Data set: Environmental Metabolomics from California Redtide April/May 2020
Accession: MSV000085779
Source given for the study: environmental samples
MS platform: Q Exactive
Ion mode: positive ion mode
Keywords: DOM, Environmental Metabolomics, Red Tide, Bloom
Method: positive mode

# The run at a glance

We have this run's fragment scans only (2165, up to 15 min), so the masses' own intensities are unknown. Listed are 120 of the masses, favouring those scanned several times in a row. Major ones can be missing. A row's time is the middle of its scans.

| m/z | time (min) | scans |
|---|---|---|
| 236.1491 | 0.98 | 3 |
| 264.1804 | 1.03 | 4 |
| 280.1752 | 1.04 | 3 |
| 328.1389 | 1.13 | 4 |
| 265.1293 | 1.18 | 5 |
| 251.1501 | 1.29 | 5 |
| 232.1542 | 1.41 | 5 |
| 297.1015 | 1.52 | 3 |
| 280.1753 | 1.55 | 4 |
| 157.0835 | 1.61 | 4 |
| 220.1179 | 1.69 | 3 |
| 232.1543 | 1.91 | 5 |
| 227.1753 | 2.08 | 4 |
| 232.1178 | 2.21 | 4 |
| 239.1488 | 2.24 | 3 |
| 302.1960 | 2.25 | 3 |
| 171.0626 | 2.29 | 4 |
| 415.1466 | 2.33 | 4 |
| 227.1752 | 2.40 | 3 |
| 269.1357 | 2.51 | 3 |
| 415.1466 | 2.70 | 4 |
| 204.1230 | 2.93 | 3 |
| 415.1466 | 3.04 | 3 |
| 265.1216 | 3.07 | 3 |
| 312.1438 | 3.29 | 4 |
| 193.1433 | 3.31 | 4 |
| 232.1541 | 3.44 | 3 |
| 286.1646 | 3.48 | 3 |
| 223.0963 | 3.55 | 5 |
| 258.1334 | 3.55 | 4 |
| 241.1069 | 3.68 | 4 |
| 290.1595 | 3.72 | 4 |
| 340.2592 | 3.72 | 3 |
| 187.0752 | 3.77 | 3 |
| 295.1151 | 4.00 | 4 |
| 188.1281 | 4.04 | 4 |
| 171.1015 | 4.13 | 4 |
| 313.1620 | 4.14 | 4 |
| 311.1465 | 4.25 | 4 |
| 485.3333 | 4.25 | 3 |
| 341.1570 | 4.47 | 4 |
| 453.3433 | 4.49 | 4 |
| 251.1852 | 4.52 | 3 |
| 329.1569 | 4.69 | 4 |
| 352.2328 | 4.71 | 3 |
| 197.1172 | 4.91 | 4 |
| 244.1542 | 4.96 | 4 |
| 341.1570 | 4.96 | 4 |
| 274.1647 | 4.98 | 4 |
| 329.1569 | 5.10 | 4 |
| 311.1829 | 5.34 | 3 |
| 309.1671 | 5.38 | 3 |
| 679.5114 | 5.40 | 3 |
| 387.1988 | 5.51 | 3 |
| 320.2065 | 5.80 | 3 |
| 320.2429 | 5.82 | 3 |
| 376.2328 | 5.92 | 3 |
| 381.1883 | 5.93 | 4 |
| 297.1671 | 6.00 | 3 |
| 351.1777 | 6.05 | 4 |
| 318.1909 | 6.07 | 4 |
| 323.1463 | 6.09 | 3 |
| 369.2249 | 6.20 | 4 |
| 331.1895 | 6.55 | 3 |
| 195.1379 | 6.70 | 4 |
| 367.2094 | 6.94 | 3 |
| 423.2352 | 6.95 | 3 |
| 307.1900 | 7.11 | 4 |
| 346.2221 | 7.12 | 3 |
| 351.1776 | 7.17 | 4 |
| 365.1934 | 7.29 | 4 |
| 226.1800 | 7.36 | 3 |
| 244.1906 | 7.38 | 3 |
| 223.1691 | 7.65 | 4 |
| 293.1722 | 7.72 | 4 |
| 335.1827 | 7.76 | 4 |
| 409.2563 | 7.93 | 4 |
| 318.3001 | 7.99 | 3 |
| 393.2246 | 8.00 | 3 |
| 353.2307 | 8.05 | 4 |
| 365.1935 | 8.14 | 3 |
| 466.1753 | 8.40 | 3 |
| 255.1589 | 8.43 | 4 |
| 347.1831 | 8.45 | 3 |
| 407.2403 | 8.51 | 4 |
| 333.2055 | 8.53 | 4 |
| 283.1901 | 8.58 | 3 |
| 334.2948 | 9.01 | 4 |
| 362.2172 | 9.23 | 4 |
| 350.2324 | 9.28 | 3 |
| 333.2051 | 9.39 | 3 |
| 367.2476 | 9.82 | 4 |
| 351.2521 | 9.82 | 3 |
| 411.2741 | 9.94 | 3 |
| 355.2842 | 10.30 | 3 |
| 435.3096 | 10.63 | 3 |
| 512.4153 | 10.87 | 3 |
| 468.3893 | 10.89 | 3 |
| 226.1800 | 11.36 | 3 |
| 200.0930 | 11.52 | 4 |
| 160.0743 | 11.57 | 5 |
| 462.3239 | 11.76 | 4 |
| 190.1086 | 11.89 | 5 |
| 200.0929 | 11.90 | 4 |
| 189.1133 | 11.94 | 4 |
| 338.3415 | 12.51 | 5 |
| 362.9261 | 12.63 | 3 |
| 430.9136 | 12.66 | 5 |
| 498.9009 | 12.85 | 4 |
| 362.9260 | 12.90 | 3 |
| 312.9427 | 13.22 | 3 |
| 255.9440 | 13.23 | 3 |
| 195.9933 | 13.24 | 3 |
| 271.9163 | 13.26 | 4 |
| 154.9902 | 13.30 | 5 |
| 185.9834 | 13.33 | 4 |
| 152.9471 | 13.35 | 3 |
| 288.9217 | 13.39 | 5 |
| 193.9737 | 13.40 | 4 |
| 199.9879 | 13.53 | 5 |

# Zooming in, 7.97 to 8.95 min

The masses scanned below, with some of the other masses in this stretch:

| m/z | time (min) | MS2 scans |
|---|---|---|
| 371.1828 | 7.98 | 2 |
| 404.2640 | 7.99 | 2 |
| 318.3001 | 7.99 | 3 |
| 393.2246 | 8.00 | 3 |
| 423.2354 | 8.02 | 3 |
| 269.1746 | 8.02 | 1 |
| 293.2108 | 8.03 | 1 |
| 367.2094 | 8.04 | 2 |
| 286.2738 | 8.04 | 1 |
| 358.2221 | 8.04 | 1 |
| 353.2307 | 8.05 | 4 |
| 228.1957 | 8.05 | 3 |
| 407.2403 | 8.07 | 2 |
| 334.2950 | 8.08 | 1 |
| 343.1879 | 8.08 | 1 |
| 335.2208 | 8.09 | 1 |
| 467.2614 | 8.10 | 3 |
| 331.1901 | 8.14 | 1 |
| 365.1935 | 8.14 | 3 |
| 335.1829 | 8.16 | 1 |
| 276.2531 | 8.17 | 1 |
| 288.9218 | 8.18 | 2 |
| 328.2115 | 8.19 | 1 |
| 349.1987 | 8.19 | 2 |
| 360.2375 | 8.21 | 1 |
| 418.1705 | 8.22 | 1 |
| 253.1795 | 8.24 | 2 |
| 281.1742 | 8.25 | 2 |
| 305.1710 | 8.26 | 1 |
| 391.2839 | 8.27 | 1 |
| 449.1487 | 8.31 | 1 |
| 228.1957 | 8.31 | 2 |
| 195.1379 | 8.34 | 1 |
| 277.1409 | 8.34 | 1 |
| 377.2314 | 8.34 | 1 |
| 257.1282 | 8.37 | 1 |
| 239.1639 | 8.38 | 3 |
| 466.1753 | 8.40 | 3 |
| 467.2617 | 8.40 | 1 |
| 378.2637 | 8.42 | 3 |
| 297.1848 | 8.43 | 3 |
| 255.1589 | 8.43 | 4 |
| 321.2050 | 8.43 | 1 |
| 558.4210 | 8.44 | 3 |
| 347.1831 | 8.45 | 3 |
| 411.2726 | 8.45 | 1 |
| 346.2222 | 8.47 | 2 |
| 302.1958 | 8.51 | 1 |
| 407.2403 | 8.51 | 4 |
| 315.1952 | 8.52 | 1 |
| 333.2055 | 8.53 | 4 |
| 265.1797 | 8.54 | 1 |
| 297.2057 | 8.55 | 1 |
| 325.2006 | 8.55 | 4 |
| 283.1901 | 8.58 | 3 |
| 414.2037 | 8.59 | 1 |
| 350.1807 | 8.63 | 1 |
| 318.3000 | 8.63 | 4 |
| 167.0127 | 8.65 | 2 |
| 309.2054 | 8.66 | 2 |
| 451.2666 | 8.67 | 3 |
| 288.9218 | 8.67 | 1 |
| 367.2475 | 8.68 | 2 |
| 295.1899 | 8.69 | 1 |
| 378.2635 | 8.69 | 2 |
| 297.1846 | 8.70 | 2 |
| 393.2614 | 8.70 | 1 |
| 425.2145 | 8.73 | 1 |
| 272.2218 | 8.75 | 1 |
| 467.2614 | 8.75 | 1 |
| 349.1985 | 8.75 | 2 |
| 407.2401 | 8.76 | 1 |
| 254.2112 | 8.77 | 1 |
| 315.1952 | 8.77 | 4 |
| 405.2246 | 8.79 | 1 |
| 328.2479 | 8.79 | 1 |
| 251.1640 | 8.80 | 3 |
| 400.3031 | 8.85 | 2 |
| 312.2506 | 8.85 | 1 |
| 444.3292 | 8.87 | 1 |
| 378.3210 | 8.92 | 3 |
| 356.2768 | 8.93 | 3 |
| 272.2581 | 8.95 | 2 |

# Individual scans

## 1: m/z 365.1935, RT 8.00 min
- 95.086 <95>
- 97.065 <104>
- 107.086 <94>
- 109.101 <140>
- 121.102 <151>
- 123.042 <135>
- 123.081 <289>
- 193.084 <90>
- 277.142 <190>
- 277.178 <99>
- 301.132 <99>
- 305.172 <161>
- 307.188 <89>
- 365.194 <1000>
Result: C18H30NaO6+; most likely C18H30O6 as [M+Na]+. No structure assigned.
Fragment ions: 95.086 C7H11+; 97.065 C6H9O+; 107.086 C8H11+; 109.101 C8H13+; 123.042 C5H8NaO2+; 193.084 C9H14NaO3+ (loss of C9H16O3); 277.142 C14H22NaO4+ (loss of C4H8O2); 277.178 C15H26NaO3+ (loss of C3H4O3); 365.194 C18H30NaO6+ precursor

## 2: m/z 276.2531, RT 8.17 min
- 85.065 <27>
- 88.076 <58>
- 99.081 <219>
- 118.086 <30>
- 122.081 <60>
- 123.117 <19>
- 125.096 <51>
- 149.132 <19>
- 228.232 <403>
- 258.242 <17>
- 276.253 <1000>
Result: Ion formula C15H34NO3+; adduct and structure open.
Fragment ions: 85.065 C5H9O+; 88.076 C4H10NO+ (loss of C11H24O2); 99.081 C6H11O+; 118.086 C5H12NO2+ (loss of C10H22O); 122.081 C4H12NO3+ (loss of C11H22); 123.117 C9H15+; 125.096 C8H13O+; 149.132 C11H17+; 228.232 C14H30NO+ (loss of CH4O2); 276.253 C15H34NO3+ precursor

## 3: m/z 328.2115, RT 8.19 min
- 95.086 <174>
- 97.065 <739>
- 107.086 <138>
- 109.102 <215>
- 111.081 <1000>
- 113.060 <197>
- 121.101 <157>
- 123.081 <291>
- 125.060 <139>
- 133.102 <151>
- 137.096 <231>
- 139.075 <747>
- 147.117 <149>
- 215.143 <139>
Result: C17H30NO5+; most likely C17H26O5 as [M+NH4]+. No structure assigned.
Fragment ions: 95.086 C7H11+; 97.065 C6H9O+; 107.086 C8H11+; 109.102 C8H13+; 111.081 C7H11O+; 113.060 C6H9O2+; 125.060 C7H9O2+; 133.102 C10H13+ (loss of C7H17NO5); 139.075 C8H11O2+ (loss of C9H19NO3); 147.117 C11H15+ (loss of C6H15NO5); 215.143 C15H19O+

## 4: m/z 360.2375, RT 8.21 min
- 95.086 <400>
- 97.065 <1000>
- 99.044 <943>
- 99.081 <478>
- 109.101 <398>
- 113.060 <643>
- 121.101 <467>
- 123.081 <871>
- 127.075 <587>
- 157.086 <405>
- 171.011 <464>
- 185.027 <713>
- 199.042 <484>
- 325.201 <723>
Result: This mass peaks at the same time as that of scan 1, and the two masses fit one molecule, C18H30O6, as [M+Na]+ there and [M+NH4]+ here. That would make the ion C18H34NO6+.
Fragment ions: 95.086 C7H11+; 97.065 C6H9O+; 99.044 C5H7O2+; 99.081 C6H11O+; 109.101 C8H13+; 113.060 C6H9O2+; 127.075 C7H11O2+; 157.086 C8H13O3+; 325.201 C18H29O5+ (loss of H2O + NH3)

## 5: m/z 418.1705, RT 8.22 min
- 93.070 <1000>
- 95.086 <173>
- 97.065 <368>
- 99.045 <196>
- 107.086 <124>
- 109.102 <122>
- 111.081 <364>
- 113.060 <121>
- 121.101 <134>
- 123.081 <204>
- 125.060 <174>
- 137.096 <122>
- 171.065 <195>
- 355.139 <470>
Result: C18H28NO10+; most likely C18H24O10 as [M+NH4]+. No structure assigned.
Fragment ions: 93.070 C7H9+; 95.086 C7H11+; 97.065 C6H9O+; 99.045 C5H7O2+; 107.086 C8H11+; 109.102 C8H13+; 111.081 C7H11O+; 113.060 C6H9O2+; 125.060 C7H9O2+; 171.065 C8H11O4+; 355.139 C17H23O8+ (loss of CH5NO2)

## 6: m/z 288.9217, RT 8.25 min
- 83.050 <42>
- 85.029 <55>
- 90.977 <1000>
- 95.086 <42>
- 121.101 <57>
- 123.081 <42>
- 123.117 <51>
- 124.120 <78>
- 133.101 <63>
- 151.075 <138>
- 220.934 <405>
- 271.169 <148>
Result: Fragments with one fitting formula: 85.029 C4H5O2+. No formula scored well. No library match.

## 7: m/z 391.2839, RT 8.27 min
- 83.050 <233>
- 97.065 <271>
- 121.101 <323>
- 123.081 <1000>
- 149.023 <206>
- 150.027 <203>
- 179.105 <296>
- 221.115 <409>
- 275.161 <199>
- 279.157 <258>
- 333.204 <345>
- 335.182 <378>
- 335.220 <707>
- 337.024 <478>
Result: Ion formula C24H39O4+; adduct and structure open.

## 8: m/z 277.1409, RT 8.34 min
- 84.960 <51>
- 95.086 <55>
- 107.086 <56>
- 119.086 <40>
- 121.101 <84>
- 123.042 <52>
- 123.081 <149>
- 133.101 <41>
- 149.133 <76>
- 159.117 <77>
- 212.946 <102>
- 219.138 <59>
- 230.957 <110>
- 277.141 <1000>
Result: C14H22NaO4+; most likely C14H22O4 as [M+Na]+. No structure assigned. This scan alone may not settle the call.
Fragment ions: 95.086 C7H11+ (loss of C7H11NaO4); 107.086 C8H11+ (loss of C6H11NaO4); 119.086 C9H11+ (loss of C5H11NaO4); 123.042 C5H8NaO2+ (loss of C9H14O2); 133.101 C10H13+ (loss of C4H9NaO4); 149.133 C11H17+ (loss of C3H5NaO4); 159.117 C12H15+; 219.138 C14H19O2+; 277.141 C14H22NaO4+ precursor

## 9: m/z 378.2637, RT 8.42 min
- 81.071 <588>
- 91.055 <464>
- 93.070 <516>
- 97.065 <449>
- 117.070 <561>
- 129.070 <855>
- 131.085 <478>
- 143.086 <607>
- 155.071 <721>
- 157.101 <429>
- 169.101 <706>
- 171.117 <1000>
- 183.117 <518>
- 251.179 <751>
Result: C22H36NO4+; most likely C22H32O4 as [M+NH4]+. No structure assigned.
Fragment ions: 81.071 C6H9+; 91.055 C7H7+; 93.070 C7H9+; 97.065 C6H9O+; 117.070 C9H9+; 129.070 C10H9+; 131.085 C10H11+; 143.086 C11H11+; 155.071 C8H11O3+; 169.101 C13H13+; 171.117 C13H15+; 183.117 C14H15+; 251.179 C19H23+
Chance of each structure for C22H32O4 [M+NH4]+: Iloprost, CC#CCC(C)C(O)C=CC1C(O)CC2CC(=CCCCC(=O)O)CC21 (0.15); other (0.85)

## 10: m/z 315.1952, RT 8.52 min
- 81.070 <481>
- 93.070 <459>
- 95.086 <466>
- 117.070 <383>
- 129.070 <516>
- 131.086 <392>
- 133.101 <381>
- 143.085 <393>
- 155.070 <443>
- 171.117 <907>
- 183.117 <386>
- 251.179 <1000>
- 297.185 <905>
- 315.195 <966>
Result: Ion formula C20H27O3+; adduct and structure open.
Fragment ions: 81.070 C6H9+; 93.070 C7H9+; 95.086 C7H11+; 117.070 C9H9+ (loss of C11H18O3); 129.070 C10H9+ (loss of C10H18O3); 131.086 C10H11+ (loss of C10H16O3); 133.101 C10H13+ (loss of C10H14O3); 143.085 C11H11+ (loss of C9H16O3); 155.070 C8H11O3+ (loss of C12H16); 171.117 C13H15+ (loss of C7H12O3); 183.117 C14H15+ (loss of C6H12O3); 315.195 C20H27O3+ precursor

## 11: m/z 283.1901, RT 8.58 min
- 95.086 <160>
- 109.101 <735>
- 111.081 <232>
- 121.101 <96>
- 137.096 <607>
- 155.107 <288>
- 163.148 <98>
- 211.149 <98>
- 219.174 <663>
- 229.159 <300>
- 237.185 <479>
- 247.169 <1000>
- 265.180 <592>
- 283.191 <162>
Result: Ion formula C16H27O4+; adduct and structure open.
Fragment ions: 95.086 C7H11+ (loss of C9H16O4); 109.101 C8H13+ (loss of C8H14O4); 111.081 C7H11O+ (loss of C9H16O3); 155.107 C9H15O2+ (loss of C7H12O2); 163.148 C12H19+ (loss of C4H8O4); 211.149 C16H19+; 219.174 C15H23O+ (loss of CH2O2 + H2O); 229.159 C16H21O+ (loss of 3 H2O); 237.185 C15H25O2+ (loss of CH2O2); 247.169 C16H23O2+ (loss of 2 H2O); 265.180 C16H25O3+ (loss of H2O); 283.191 C16H27O4+ precursor

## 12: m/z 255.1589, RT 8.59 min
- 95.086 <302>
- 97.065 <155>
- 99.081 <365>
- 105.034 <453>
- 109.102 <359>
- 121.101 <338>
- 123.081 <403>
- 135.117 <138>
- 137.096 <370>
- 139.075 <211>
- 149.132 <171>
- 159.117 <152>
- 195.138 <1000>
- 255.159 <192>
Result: Ion formula C14H23O4+; adduct and structure open.
Fragment ions: 95.086 C7H11+ (loss of C7H12O4); 97.065 C6H9O+ (loss of C8H14O3); 99.081 C6H11O+ (loss of C8H12O3); 105.034 C7H5O+; 109.102 C8H13+ (loss of C6H10O4); 135.117 C10H15+ (loss of C4H8O4); 139.075 C8H11O2+ (loss of C6H12O2); 149.132 C11H17+ (loss of C3H6O4); 159.117 C12H15+; 195.138 C12H19O2+ (loss of C2H4O2); 255.159 C14H23O4+ precursor

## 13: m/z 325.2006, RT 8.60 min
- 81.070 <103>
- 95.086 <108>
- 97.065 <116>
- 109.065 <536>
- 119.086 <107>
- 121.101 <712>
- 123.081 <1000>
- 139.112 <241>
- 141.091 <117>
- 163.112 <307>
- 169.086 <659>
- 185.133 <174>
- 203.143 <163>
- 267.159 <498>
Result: Ion formula C18H29O5+; adduct and structure open.
Fragment ions: 81.070 C6H9+; 95.086 C7H11+; 97.065 C6H9O+; 109.065 C7H9O+; 119.086 C9H11+; 139.112 C9H15O+ (loss of C9H14O4); 141.091 C8H13O2+ (loss of C10H16O3); 163.112 C11H15O+ (loss of C7H14O4); 169.086 C9H13O3+ (loss of C9H16O2); 203.143 C14H19O+ (loss of C4H10O4); 267.159 C15H23O4+ (loss of C3H6O)

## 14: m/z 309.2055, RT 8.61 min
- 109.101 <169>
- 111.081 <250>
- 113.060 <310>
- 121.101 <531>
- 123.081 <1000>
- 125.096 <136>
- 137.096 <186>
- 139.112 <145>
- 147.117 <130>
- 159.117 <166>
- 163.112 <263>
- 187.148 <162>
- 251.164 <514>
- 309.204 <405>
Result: Ion formula C18H29O4+; adduct and structure open.
Fragment ions: 109.101 C8H13+; 111.081 C7H11O+ (loss of C11H18O3); 113.060 C6H9O2+ (loss of C12H20O2); 125.096 C8H13O+ (loss of C10H16O3); 139.112 C9H15O+ (loss of C9H14O3); 147.117 C11H15+ (loss of C7H14O4); 159.117 C12H15+ (loss of C6H14O4); 163.112 C11H15O+ (loss of C7H14O3); 187.148 C14H19+ (loss of C4H10O4); 251.164 C15H23O3+ (loss of C3H6O); 309.204 C18H29O4+ precursor

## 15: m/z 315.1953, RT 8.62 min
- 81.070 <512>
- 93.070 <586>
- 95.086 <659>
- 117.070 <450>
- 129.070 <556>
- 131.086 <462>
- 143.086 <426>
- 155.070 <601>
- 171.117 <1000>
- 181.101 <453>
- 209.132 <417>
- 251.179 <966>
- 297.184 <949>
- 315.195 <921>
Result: Ion formula C20H27O3+; adduct and structure open.
Fragment ions: 81.070 C6H9+; 93.070 C7H9+; 95.086 C7H11+; 117.070 C9H9+ (loss of C11H18O3); 129.070 C10H9+ (loss of C10H18O3); 131.086 C10H11+ (loss of C10H16O3); 143.086 C11H11+ (loss of C9H16O3); 155.070 C8H11O3+ (loss of C12H16); 171.117 C13H15+ (loss of C7H12O3); 181.101 C14H13+ (loss of C6H14O3); 209.132 C16H17+ (loss of C4H10O3); 315.195 C20H27O3+ precursor

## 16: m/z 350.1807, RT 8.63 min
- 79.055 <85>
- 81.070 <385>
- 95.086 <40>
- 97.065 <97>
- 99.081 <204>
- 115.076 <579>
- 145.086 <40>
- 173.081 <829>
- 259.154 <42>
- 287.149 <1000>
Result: C15H28NO8+; most likely C15H24O8 as [M+NH4]+. No structure assigned.
Fragment ions: 79.055 C6H7+; 81.070 C6H9+; 95.086 C7H11+; 97.065 C6H9O+; 99.081 C6H11O+; 115.076 C6H11O2+; 145.086 C7H13O3+; 173.081 C8H13O4+ (loss of C7H15NO4); 259.154 C13H23O5+ (loss of C2H5NO3)

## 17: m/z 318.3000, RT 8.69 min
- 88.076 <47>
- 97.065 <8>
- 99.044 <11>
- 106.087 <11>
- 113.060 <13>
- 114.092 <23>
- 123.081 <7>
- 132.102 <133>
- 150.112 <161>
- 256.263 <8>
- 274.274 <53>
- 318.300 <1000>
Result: C18H40NO3+; most likely C18H40NO3 as [M]+. No structure assigned. Class: Organonitrogen compounds.
Fragment ions: 88.076 C4H10NO+; 97.065 C6H9O+; 99.044 C5H7O2+; 106.087 C4H12NO2+; 113.060 C6H9O2+; 114.092 C6H12NO+; 132.102 C6H14NO2+ (loss of C12H26O); 150.112 C6H16NO3+ (loss of C12H24); 256.263 C16H34NO+ (loss of C2H6O2); 318.300 C18H40NO3+ precursor
Chance of each structure for C18H40NO3 [M]+: dodecyl-tris(2-hydroxyethyl)azanium, CCCCCCCCCCCC[N+](CCO)(CCO)CCO (0.49); other (0.51)

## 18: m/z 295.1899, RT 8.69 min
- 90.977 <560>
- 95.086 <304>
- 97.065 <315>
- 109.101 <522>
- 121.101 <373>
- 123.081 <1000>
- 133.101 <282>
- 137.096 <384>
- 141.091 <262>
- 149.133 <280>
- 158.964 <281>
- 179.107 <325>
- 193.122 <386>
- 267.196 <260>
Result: Ion formula C17H27O4+; adduct and structure open.
Fragment ions: 95.086 C7H11+; 97.065 C6H9O+ (loss of C11H18O3); 109.101 C8H13+ (loss of C9H14O4); 133.101 C10H13+ (loss of C7H14O4); 141.091 C8H13O2+ (loss of C9H14O2); 149.133 C11H17+ (loss of C6H10O4); 179.107 C11H15O2+ (loss of C6H12O2); 193.122 C12H17O2+ (loss of C5H10O2); 267.196 C16H27O3+ (loss of CO)

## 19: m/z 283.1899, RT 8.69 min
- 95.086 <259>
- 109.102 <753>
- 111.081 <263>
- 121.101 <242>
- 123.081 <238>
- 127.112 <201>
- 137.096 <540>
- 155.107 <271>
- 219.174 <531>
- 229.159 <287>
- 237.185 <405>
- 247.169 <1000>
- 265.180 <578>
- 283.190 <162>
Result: Ion formula C16H27O4+; adduct and structure open.
Fragment ions: 95.086 C7H11+ (loss of C9H16O4); 109.102 C8H13+ (loss of C8H14O4); 111.081 C7H11O+ (loss of C9H16O3); 127.112 C8H15O+ (loss of C8H12O3); 155.107 C9H15O2+ (loss of C7H12O2); 219.174 C15H23O+ (loss of CH2O2 + H2O); 229.159 C16H21O+ (loss of 3 H2O); 247.169 C16H23O2+ (loss of 2 H2O); 265.180 C16H25O3+ (loss of H2O); 283.190 C16H27O4+ precursor

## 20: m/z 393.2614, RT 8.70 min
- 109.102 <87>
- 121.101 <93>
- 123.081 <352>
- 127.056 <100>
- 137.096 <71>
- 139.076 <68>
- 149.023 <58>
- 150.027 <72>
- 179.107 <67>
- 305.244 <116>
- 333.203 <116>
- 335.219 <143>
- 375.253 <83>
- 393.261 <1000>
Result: Mass differences fit H2O to 375.253. Fragments with one fitting formula: 149.023 C8H5O3+, 139.076 C8H11O2+, 109.102 C8H13+. Commonly read as 149.023 (phthalate), though other structures fit. No formula scored well. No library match.

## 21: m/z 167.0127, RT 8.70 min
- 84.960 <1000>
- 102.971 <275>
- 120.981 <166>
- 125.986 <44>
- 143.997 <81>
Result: Reads as inorganic or metal-containing ion.

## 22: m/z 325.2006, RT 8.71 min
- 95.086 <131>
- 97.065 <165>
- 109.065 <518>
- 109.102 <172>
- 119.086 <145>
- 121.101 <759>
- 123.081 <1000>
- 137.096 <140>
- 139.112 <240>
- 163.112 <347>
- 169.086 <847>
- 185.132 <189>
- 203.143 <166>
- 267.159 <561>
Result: Ion formula C18H29O5+; adduct and structure open.
Fragment ions: 95.086 C7H11+; 97.065 C6H9O+; 109.065 C7H9O+; 109.102 C8H13+; 119.086 C9H11+; 139.112 C9H15O+ (loss of C9H14O4); 163.112 C11H15O+ (loss of C7H14O4); 169.086 C9H13O3+ (loss of C9H16O2); 203.143 C14H19O+ (loss of C4H10O4); 267.159 C15H23O4+ (loss of C3H6O)

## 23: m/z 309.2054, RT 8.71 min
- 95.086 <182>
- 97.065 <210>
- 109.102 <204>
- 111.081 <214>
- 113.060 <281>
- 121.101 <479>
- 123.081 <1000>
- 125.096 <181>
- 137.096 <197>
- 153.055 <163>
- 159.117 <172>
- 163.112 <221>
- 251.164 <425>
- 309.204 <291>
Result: Ion formula C18H29O4+; adduct and structure open.
Fragment ions: 95.086 C7H11+; 97.065 C6H9O+; 109.102 C8H13+; 111.081 C7H11O+ (loss of C11H18O3); 113.060 C6H9O2+ (loss of C12H20O2); 125.096 C8H13O+ (loss of C10H16O3); 153.055 C8H9O3+ (loss of C10H20O); 159.117 C12H15+ (loss of C6H14O4); 163.112 C11H15O+ (loss of C7H14O3); 251.164 C15H23O3+ (loss of C3H6O); 309.204 C18H29O4+ precursor

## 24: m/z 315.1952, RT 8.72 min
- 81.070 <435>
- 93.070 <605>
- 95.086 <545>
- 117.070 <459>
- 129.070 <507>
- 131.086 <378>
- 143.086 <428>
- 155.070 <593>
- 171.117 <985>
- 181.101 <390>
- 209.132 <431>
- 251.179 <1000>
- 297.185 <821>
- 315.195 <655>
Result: Ion formula C20H27O3+; adduct and structure open.
Fragment ions: 81.070 C6H9+; 93.070 C7H9+; 95.086 C7H11+; 117.070 C9H9+ (loss of C11H18O3); 129.070 C10H9+ (loss of C10H18O3); 131.086 C10H11+ (loss of C10H16O3); 143.086 C11H11+ (loss of C9H16O3); 155.070 C8H11O3+ (loss of C12H16); 171.117 C13H15+ (loss of C7H12O3); 181.101 C14H13+ (loss of C6H14O3); 209.132 C16H17+ (loss of C4H10O3); 251.179 C19H23+ (loss of CH2O2 + H2O); 315.195 C20H27O3+ precursor

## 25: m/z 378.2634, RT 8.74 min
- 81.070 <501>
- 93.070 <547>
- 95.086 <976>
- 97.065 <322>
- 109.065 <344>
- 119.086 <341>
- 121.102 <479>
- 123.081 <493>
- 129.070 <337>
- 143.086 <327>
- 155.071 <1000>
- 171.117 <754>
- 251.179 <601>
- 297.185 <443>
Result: Ion formula C22H36NO4+; adduct and structure open.
Fragment ions: 81.070 C6H9+; 93.070 C7H9+; 95.086 C7H11+; 97.065 C6H9O+; 109.065 C7H9O+; 119.086 C9H11+; 129.070 C10H9+; 143.086 C11H11+; 155.071 C8H11O3+; 171.117 C13H15+; 297.185 C20H25O2+

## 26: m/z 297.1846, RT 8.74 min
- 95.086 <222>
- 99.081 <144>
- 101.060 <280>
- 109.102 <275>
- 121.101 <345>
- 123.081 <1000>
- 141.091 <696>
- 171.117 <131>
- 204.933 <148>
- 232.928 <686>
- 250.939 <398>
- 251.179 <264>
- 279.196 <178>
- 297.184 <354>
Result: Ion formula probably C20H25O2+.
Fragment ions: 95.086 C7H11+; 99.081 C6H11O+ (loss of C14H14O); 101.060 C5H9O2+ (loss of C15H16); 109.102 C8H13+ (loss of C12H12O2); 141.091 C8H13O2+ (loss of C12H12); 171.117 C13H15+ (loss of C7H10O2); 251.179 C19H23+ (loss of CH2O2); 297.184 C20H25O2+ precursor

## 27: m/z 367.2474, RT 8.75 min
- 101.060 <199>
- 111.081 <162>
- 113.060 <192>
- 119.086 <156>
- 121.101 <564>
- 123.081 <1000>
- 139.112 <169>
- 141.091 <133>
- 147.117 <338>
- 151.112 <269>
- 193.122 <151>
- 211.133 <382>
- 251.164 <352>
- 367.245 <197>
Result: Ion formula C21H35O5+; adduct and structure open.
Fragment ions: 101.060 C5H9O2+; 111.081 C7H11O+; 113.060 C6H9O2+; 119.086 C9H11+; 139.112 C9H15O+; 141.091 C8H13O2+; 147.117 C11H15+; 151.112 C10H15O+; 193.122 C12H17O2+ (loss of C9H18O3); 211.133 C12H19O3+ (loss of C9H16O2); 367.245 C21H35O5+ precursor

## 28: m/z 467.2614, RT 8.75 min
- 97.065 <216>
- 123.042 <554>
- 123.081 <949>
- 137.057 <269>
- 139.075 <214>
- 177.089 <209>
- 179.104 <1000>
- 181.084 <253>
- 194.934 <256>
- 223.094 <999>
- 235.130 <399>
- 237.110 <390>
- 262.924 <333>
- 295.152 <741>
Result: Ion formula probably C23H40NaO8+.
Fragment ions: 97.065 C6H9O+; 123.042 C5H8NaO2+; 137.057 C6H10NaO2+; 139.075 C8H11O2+; 177.089 C9H14NaO2+; 179.104 C9H16NaO2+; 181.084 C8H14NaO3+; 223.094 C10H16NaO4+; 235.130 C12H20NaO3+; 237.110 C11H18NaO4+; 295.152 C14H24NaO5+ (loss of C9H16O3)

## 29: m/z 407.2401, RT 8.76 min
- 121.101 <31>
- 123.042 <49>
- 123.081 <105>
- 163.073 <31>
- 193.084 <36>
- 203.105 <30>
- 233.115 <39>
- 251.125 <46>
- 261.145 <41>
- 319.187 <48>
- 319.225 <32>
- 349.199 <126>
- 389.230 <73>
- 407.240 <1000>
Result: C21H36NaO6+; most likely C21H36O6 as [M+Na]+. No structure assigned.
Fragment ions: 123.042 C5H8NaO2+; 163.073 C8H12NaO2+; 193.084 C9H14NaO3+; 203.105 C11H16NaO2+; 233.115 C12H18NaO3+ (loss of C9H18O3); 251.125 C12H20NaO4+ (loss of C9H16O2); 319.225 C18H32NaO3+ (loss of C3H4O3); 349.199 C18H30NaO5+ (loss of C3H6O); 389.230 C21H34NaO5+ (loss of H2O); 407.240 C21H36NaO6+ precursor

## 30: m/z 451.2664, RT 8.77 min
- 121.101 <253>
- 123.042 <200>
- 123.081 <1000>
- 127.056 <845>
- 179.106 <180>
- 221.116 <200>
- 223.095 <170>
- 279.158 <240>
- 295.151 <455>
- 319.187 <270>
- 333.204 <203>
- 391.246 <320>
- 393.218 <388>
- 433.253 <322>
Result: Mass differences fit C2H4O2 to 391.246. No formula scored well. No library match.

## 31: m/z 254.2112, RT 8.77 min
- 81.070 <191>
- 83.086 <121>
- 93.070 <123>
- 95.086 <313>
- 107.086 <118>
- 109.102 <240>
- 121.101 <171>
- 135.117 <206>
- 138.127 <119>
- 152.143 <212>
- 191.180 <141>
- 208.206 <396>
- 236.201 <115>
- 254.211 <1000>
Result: Ion formula C15H28NO2+; adduct and structure open.
Fragment ions: 81.070 C6H9+ (loss of C9H19NO2); 83.086 C6H11+ (loss of C9H17NO2); 93.070 C7H9+ (loss of C8H19NO2); 95.086 C7H11+ (loss of C8H17NO2); 107.086 C8H11+ (loss of C7H17NO2); 109.102 C8H13+ (loss of C7H15NO2); 135.117 C10H15+ (loss of C5H13NO2); 138.127 C9H16N+ (loss of C6H12O2); 152.143 C10H18N+ (loss of C5H10O2); 191.180 C14H23+ (loss of CH5NO2); 208.206 C14H26N+ (loss of CH2O2); 236.201 C15H26NO+ (loss of H2O); 254.211 C15H28NO2+ precursor

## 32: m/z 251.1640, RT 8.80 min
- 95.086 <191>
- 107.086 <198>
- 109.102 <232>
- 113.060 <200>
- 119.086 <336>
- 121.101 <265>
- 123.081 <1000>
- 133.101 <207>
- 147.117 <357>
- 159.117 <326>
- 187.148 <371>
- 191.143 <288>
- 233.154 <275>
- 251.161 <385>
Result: Ion formula C15H23O3+; adduct and structure open.
Fragment ions: 95.086 C7H11+ (loss of C8H12O3); 107.086 C8H11+ (loss of C7H12O3); 109.102 C8H13+ (loss of C7H10O3); 113.060 C6H9O2+ (loss of C9H14O); 119.086 C9H11+ (loss of C6H12O3); 133.101 C10H13+ (loss of C5H10O3); 147.117 C11H15+ (loss of C4H8O3); 159.117 C12H15+ (loss of C3H8O3); 187.148 C14H19+ (loss of CH2O2 + H2O); 191.143 C13H19O+ (loss of C2H4O2); 233.154 C15H21O2+ (loss of H2O)

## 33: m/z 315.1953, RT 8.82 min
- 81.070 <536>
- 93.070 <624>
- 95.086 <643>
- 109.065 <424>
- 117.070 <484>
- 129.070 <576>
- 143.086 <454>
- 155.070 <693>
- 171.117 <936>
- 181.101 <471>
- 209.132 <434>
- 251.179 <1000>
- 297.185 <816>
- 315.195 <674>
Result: Level 3: related to the [M+H-H2O]+ ion of Gitoxigenin, CC12CCC(O)CC1CCC1C2CCC2(C)C(C3=CC(=O)OC3)C(O)CC12O, with -C3H6O (-58.0419 Da). That gives C20H27O3+. The formula is firmer than the structure.
Fragment ions: 81.070 C6H9+; 93.070 C7H9+; 95.086 C7H11+; 117.070 C9H9+ (loss of C11H18O3); 129.070 C10H9+ (loss of C10H18O3); 143.086 C11H11+ (loss of C9H16O3); 171.117 C13H15+ (loss of C7H12O3); 181.101 C14H13+ (loss of C6H14O3); 209.132 C16H17+ (loss of C4H10O3); 251.179 C19H23+ (loss of CH2O2 + H2O); 315.195 C20H27O3+ precursor

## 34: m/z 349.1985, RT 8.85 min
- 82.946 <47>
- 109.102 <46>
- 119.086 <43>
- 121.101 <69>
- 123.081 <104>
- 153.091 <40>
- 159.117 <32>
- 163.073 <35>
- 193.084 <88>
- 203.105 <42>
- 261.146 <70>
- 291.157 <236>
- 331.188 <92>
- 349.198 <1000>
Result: Ion formula probably C18H30NaO5+.
Fragment ions: 109.102 C8H13+; 119.086 C9H11+; 153.091 C9H13O2+ (loss of C9H17NaO3); 159.117 C12H15+; 163.073 C8H12NaO2+ (loss of C10H18O3); 193.084 C9H14NaO3+ (loss of C9H16O2); 203.105 C11H16NaO2+ (loss of C7H14O3); 291.157 C15H24NaO4+ (loss of C3H6O); 331.188 C18H28NaO4+ (loss of H2O); 349.198 C18H30NaO5+ precursor

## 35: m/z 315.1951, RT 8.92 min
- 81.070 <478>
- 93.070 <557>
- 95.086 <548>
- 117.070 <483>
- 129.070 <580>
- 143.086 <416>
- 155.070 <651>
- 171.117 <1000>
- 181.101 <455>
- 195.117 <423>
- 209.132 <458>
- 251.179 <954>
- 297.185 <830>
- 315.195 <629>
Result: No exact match. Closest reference: Gitoxigenin, CC12CCC(O)CC1CCC1C2CCC2(C)C(C3=CC(=O)OC3)C(O)CC12O ([M+H-H2O]+ 373.2373), shifted by -58.0419 (-C3H6O). That gives C20H27O3+. The link is tentative.
Fragment ions: 81.070 C6H9+; 93.070 C7H9+; 95.086 C7H11+; 117.070 C9H9+ (loss of C11H18O3); 129.070 C10H9+ (loss of C10H18O3); 143.086 C11H11+ (loss of C9H16O3); 171.117 C13H15+ (loss of C7H12O3); 181.101 C14H13+ (loss of C6H14O3); 195.117 C15H15+ (loss of C5H12O3); 209.132 C16H17+ (loss of C4H10O3); 251.179 C19H23+ (loss of CH2O2 + H2O); 315.195 C20H27O3+ precursor

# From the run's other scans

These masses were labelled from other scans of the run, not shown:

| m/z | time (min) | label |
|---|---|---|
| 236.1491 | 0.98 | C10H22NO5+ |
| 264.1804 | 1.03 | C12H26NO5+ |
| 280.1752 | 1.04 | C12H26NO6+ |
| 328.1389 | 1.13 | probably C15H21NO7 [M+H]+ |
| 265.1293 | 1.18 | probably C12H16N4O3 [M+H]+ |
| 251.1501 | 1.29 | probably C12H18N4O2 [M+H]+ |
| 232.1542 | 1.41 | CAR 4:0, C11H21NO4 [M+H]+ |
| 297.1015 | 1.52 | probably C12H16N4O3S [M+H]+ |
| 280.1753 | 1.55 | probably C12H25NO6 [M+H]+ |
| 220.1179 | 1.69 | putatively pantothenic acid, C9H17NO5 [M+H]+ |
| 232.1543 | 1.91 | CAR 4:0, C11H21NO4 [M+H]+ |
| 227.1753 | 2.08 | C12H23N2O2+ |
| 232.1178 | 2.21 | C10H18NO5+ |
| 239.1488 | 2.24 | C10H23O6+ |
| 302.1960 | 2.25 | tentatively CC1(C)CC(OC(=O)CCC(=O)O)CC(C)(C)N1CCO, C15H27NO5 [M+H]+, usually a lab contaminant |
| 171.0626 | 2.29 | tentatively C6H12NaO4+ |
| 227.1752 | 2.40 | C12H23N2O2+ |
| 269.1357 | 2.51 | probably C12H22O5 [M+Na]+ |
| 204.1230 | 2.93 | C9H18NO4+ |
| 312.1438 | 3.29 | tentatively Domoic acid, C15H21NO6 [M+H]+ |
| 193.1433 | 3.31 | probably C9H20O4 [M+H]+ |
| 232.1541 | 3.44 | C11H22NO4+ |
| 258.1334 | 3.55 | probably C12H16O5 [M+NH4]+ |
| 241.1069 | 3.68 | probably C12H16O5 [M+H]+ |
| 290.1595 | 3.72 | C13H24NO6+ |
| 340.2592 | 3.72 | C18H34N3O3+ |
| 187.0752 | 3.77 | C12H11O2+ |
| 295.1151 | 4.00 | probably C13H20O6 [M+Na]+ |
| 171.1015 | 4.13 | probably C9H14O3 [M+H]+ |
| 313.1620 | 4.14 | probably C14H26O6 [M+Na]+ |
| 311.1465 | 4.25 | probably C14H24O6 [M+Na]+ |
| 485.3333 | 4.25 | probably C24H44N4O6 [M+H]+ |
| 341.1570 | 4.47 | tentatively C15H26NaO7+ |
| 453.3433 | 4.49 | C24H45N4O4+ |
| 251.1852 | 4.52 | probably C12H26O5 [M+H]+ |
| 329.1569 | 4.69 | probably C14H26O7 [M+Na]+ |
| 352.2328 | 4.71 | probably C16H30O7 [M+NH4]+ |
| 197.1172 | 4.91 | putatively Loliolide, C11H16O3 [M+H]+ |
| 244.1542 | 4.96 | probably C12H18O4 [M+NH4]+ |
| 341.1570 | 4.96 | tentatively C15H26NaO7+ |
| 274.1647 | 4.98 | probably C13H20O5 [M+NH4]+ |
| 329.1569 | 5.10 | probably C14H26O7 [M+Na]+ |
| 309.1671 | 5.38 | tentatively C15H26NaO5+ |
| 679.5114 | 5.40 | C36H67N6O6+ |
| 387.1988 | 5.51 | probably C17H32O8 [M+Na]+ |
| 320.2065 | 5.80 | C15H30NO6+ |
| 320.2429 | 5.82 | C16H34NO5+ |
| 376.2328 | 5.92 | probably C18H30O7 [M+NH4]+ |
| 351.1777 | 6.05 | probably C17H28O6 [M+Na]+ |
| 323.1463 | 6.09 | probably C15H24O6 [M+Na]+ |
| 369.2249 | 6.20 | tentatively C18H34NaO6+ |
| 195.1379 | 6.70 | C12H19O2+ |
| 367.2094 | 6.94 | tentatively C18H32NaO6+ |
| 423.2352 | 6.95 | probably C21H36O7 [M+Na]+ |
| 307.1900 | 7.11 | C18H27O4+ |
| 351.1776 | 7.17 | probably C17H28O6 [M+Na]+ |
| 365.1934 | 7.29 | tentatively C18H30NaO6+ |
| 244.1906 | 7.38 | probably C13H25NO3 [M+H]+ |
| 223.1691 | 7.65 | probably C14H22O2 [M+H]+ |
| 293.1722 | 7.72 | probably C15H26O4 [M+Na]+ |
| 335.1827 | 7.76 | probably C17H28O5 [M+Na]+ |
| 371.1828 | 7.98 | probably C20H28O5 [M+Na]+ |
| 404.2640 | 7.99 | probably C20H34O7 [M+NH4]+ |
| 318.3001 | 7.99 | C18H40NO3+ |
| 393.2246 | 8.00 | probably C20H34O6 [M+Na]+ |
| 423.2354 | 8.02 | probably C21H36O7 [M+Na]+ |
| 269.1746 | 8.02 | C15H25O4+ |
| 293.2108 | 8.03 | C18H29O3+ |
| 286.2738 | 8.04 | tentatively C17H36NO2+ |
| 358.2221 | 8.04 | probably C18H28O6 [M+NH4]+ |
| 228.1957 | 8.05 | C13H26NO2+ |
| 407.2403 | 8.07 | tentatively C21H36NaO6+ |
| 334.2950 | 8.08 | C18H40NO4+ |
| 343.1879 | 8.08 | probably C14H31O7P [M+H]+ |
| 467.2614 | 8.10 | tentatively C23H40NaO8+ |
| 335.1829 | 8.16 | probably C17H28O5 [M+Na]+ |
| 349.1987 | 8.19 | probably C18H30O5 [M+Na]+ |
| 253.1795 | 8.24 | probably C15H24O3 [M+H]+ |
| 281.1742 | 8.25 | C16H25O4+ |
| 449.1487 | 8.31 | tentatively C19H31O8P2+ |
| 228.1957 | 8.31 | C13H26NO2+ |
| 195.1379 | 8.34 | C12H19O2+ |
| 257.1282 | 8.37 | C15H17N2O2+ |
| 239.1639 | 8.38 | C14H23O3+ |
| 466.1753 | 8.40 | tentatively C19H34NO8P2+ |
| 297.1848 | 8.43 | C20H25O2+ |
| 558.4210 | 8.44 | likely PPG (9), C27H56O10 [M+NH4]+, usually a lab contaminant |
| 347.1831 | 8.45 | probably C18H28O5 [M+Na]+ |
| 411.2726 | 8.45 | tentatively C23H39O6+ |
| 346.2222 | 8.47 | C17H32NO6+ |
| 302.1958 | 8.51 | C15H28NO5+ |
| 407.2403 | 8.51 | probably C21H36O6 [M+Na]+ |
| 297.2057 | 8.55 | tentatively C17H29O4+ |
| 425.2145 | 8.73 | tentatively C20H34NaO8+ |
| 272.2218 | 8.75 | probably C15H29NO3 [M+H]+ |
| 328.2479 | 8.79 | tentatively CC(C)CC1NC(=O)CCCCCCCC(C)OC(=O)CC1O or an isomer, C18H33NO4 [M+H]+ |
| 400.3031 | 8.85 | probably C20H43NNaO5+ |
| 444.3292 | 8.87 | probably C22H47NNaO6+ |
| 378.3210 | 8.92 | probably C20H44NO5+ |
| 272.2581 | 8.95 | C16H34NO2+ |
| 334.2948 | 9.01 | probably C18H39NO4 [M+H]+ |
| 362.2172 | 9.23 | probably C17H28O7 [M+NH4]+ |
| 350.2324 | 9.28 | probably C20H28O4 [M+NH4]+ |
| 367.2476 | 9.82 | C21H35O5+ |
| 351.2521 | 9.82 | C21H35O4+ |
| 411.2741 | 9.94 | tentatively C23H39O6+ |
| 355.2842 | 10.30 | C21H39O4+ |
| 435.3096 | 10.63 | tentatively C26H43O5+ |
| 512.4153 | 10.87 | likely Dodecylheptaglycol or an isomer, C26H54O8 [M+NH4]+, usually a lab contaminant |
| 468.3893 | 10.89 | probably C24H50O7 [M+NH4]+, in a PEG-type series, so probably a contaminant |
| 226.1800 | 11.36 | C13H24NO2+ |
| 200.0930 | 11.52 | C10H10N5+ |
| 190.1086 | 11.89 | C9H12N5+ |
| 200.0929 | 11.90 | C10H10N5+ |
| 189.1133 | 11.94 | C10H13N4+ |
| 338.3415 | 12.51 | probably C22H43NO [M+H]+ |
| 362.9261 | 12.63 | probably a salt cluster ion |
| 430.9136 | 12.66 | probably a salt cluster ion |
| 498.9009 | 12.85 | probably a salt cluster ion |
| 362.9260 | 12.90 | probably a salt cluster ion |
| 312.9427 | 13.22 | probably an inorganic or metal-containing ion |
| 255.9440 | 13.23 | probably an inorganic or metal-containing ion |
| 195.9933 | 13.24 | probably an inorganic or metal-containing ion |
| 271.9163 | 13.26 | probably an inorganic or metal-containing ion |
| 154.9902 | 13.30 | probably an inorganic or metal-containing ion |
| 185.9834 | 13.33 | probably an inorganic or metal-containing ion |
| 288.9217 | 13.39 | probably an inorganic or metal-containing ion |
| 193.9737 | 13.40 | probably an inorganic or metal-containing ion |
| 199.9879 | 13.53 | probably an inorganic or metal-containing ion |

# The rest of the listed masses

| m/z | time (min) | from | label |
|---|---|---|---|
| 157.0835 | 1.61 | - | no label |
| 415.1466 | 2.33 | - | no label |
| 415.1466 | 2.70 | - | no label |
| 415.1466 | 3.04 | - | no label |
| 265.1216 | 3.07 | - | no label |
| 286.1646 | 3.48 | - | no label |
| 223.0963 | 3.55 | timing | probably [M+H-H2O]+ of the molecule that gives 258.1334 (C12H16O5) |
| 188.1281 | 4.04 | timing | probably [M+NH4]+ of the molecule that gives 171.1015 (C9H14O3) |
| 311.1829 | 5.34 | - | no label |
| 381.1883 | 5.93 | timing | probably [M+Na]+ of the molecule that gives 376.2328 (C18H30O7) |
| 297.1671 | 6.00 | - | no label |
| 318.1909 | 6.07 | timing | probably [M+NH4]+ of the molecule that gives 323.1463 (C15H24O6) |
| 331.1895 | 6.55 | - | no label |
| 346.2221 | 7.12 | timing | probably [M+NH4]+ of the molecule that gives 351.1776 (C17H28O6) |
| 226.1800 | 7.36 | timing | probably [M+H-H2O]+ of the molecule that gives 244.1906 (C13H25NO3) |
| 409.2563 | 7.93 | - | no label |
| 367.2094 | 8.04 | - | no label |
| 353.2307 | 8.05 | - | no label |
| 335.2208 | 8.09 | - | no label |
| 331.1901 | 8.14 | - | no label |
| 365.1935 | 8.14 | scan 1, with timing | probably [M+Na]+ of the molecule that gives 360.2375 (C18H30O6) |
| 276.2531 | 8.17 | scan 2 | C15H34NO3+ |
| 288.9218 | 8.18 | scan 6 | no label |
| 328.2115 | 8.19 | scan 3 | probably C17H26O5 [M+NH4]+ |
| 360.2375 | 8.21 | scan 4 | probably C18H30O6 [M+NH4]+ |
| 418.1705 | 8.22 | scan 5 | probably C18H24O10 [M+NH4]+ |
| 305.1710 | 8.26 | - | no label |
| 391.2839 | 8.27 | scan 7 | probably C24H39O4+ |
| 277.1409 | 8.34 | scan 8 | probably C14H22O4 [M+Na]+ |
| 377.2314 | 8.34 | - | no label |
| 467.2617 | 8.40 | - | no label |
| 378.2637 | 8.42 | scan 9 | probably C22H32O4 [M+NH4]+ |
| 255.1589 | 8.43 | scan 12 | C14H23O4+ |
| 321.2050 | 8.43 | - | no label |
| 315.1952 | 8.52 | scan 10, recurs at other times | C20H27O3+ (perhaps background, or a peak's tail) |
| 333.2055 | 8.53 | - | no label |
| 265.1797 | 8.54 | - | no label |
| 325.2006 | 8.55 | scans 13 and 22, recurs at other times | C18H29O5+ (perhaps background, or a peak's tail) |
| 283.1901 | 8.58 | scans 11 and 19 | C16H27O4+ |
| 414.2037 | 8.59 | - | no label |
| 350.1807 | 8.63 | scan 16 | probably C15H24O8 [M+NH4]+ |
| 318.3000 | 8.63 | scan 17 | probably C18H40NO3 [M]+ |
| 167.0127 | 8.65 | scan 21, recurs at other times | probably an inorganic or metal-containing ion (perhaps background, or a peak's tail) |
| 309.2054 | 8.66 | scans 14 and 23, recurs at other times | C18H29O4+ (perhaps background, or a peak's tail) |
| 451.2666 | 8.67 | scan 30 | no label |
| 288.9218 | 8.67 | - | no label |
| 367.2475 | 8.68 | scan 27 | C21H35O5+ |
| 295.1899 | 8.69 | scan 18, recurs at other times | C17H27O4+ (perhaps background, or a peak's tail) |
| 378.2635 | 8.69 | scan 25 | C22H36NO4+ |
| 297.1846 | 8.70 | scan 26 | tentatively C20H25O2+ |
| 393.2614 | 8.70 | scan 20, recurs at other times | no label (perhaps background, or a peak's tail) |
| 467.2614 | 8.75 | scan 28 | tentatively C23H40NaO8+ |
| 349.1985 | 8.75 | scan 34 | tentatively C18H30NaO5+ |
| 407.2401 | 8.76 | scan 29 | probably C21H36O6 [M+Na]+ |
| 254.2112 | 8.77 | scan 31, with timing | probably [M+H-H2O]+ of the molecule that gives 272.2218 (C15H29NO3) |
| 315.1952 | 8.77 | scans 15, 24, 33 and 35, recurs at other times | C20H27O3+ (perhaps background, or a peak's tail) |
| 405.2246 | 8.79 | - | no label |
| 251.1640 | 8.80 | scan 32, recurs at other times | C15H23O3+ (perhaps background, or a peak's tail) |
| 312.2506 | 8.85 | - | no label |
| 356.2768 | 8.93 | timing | probably [M+Na]+ of the molecule that gives 334.2948 (C18H39NO4) |
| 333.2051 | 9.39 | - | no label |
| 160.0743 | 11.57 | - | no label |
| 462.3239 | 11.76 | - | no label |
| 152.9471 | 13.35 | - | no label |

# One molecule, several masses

- At 3.55 min, 2 masses probably come from one molecule, C12H16O5: 258.1334 [M+NH4]+ and 223.0963 [M+H-H2O]+.
- At 4.13 min, 2 masses probably come from one molecule, C9H14O3: 171.1015 [M+H]+ and 188.1281 [M+NH4]+.
- At 5.92 min, 2 masses probably come from one molecule, C18H30O7: 376.2328 [M+NH4]+ and 381.1883 [M+Na]+.
- At 6.09 min, 2 masses probably come from one molecule, C15H24O6: 323.1463 [M+Na]+ and 318.1909 [M+NH4]+.
- At 7.17 min, 2 masses probably come from one molecule, C17H28O6: 351.1776 [M+Na]+ and 346.2221 [M+NH4]+.
- At 7.38 min, 2 masses probably come from one molecule, C13H25NO3: 244.1906 [M+H]+ and 226.1800 [M+H-H2O]+.
- At 8.21 min, 2 masses probably come from one molecule, C18H30O6: 360.2375 [M+NH4]+ and 365.1935 [M+Na]+.
- At 8.75 min, 2 masses probably come from one molecule, C15H29NO3: 272.2218 [M+H]+ and 254.2112 [M+H-H2O]+.
- At 9.01 min, 2 masses probably come from one molecule, C18H39NO4: 334.2948 [M+H]+ and 356.2768 [M+Na]+.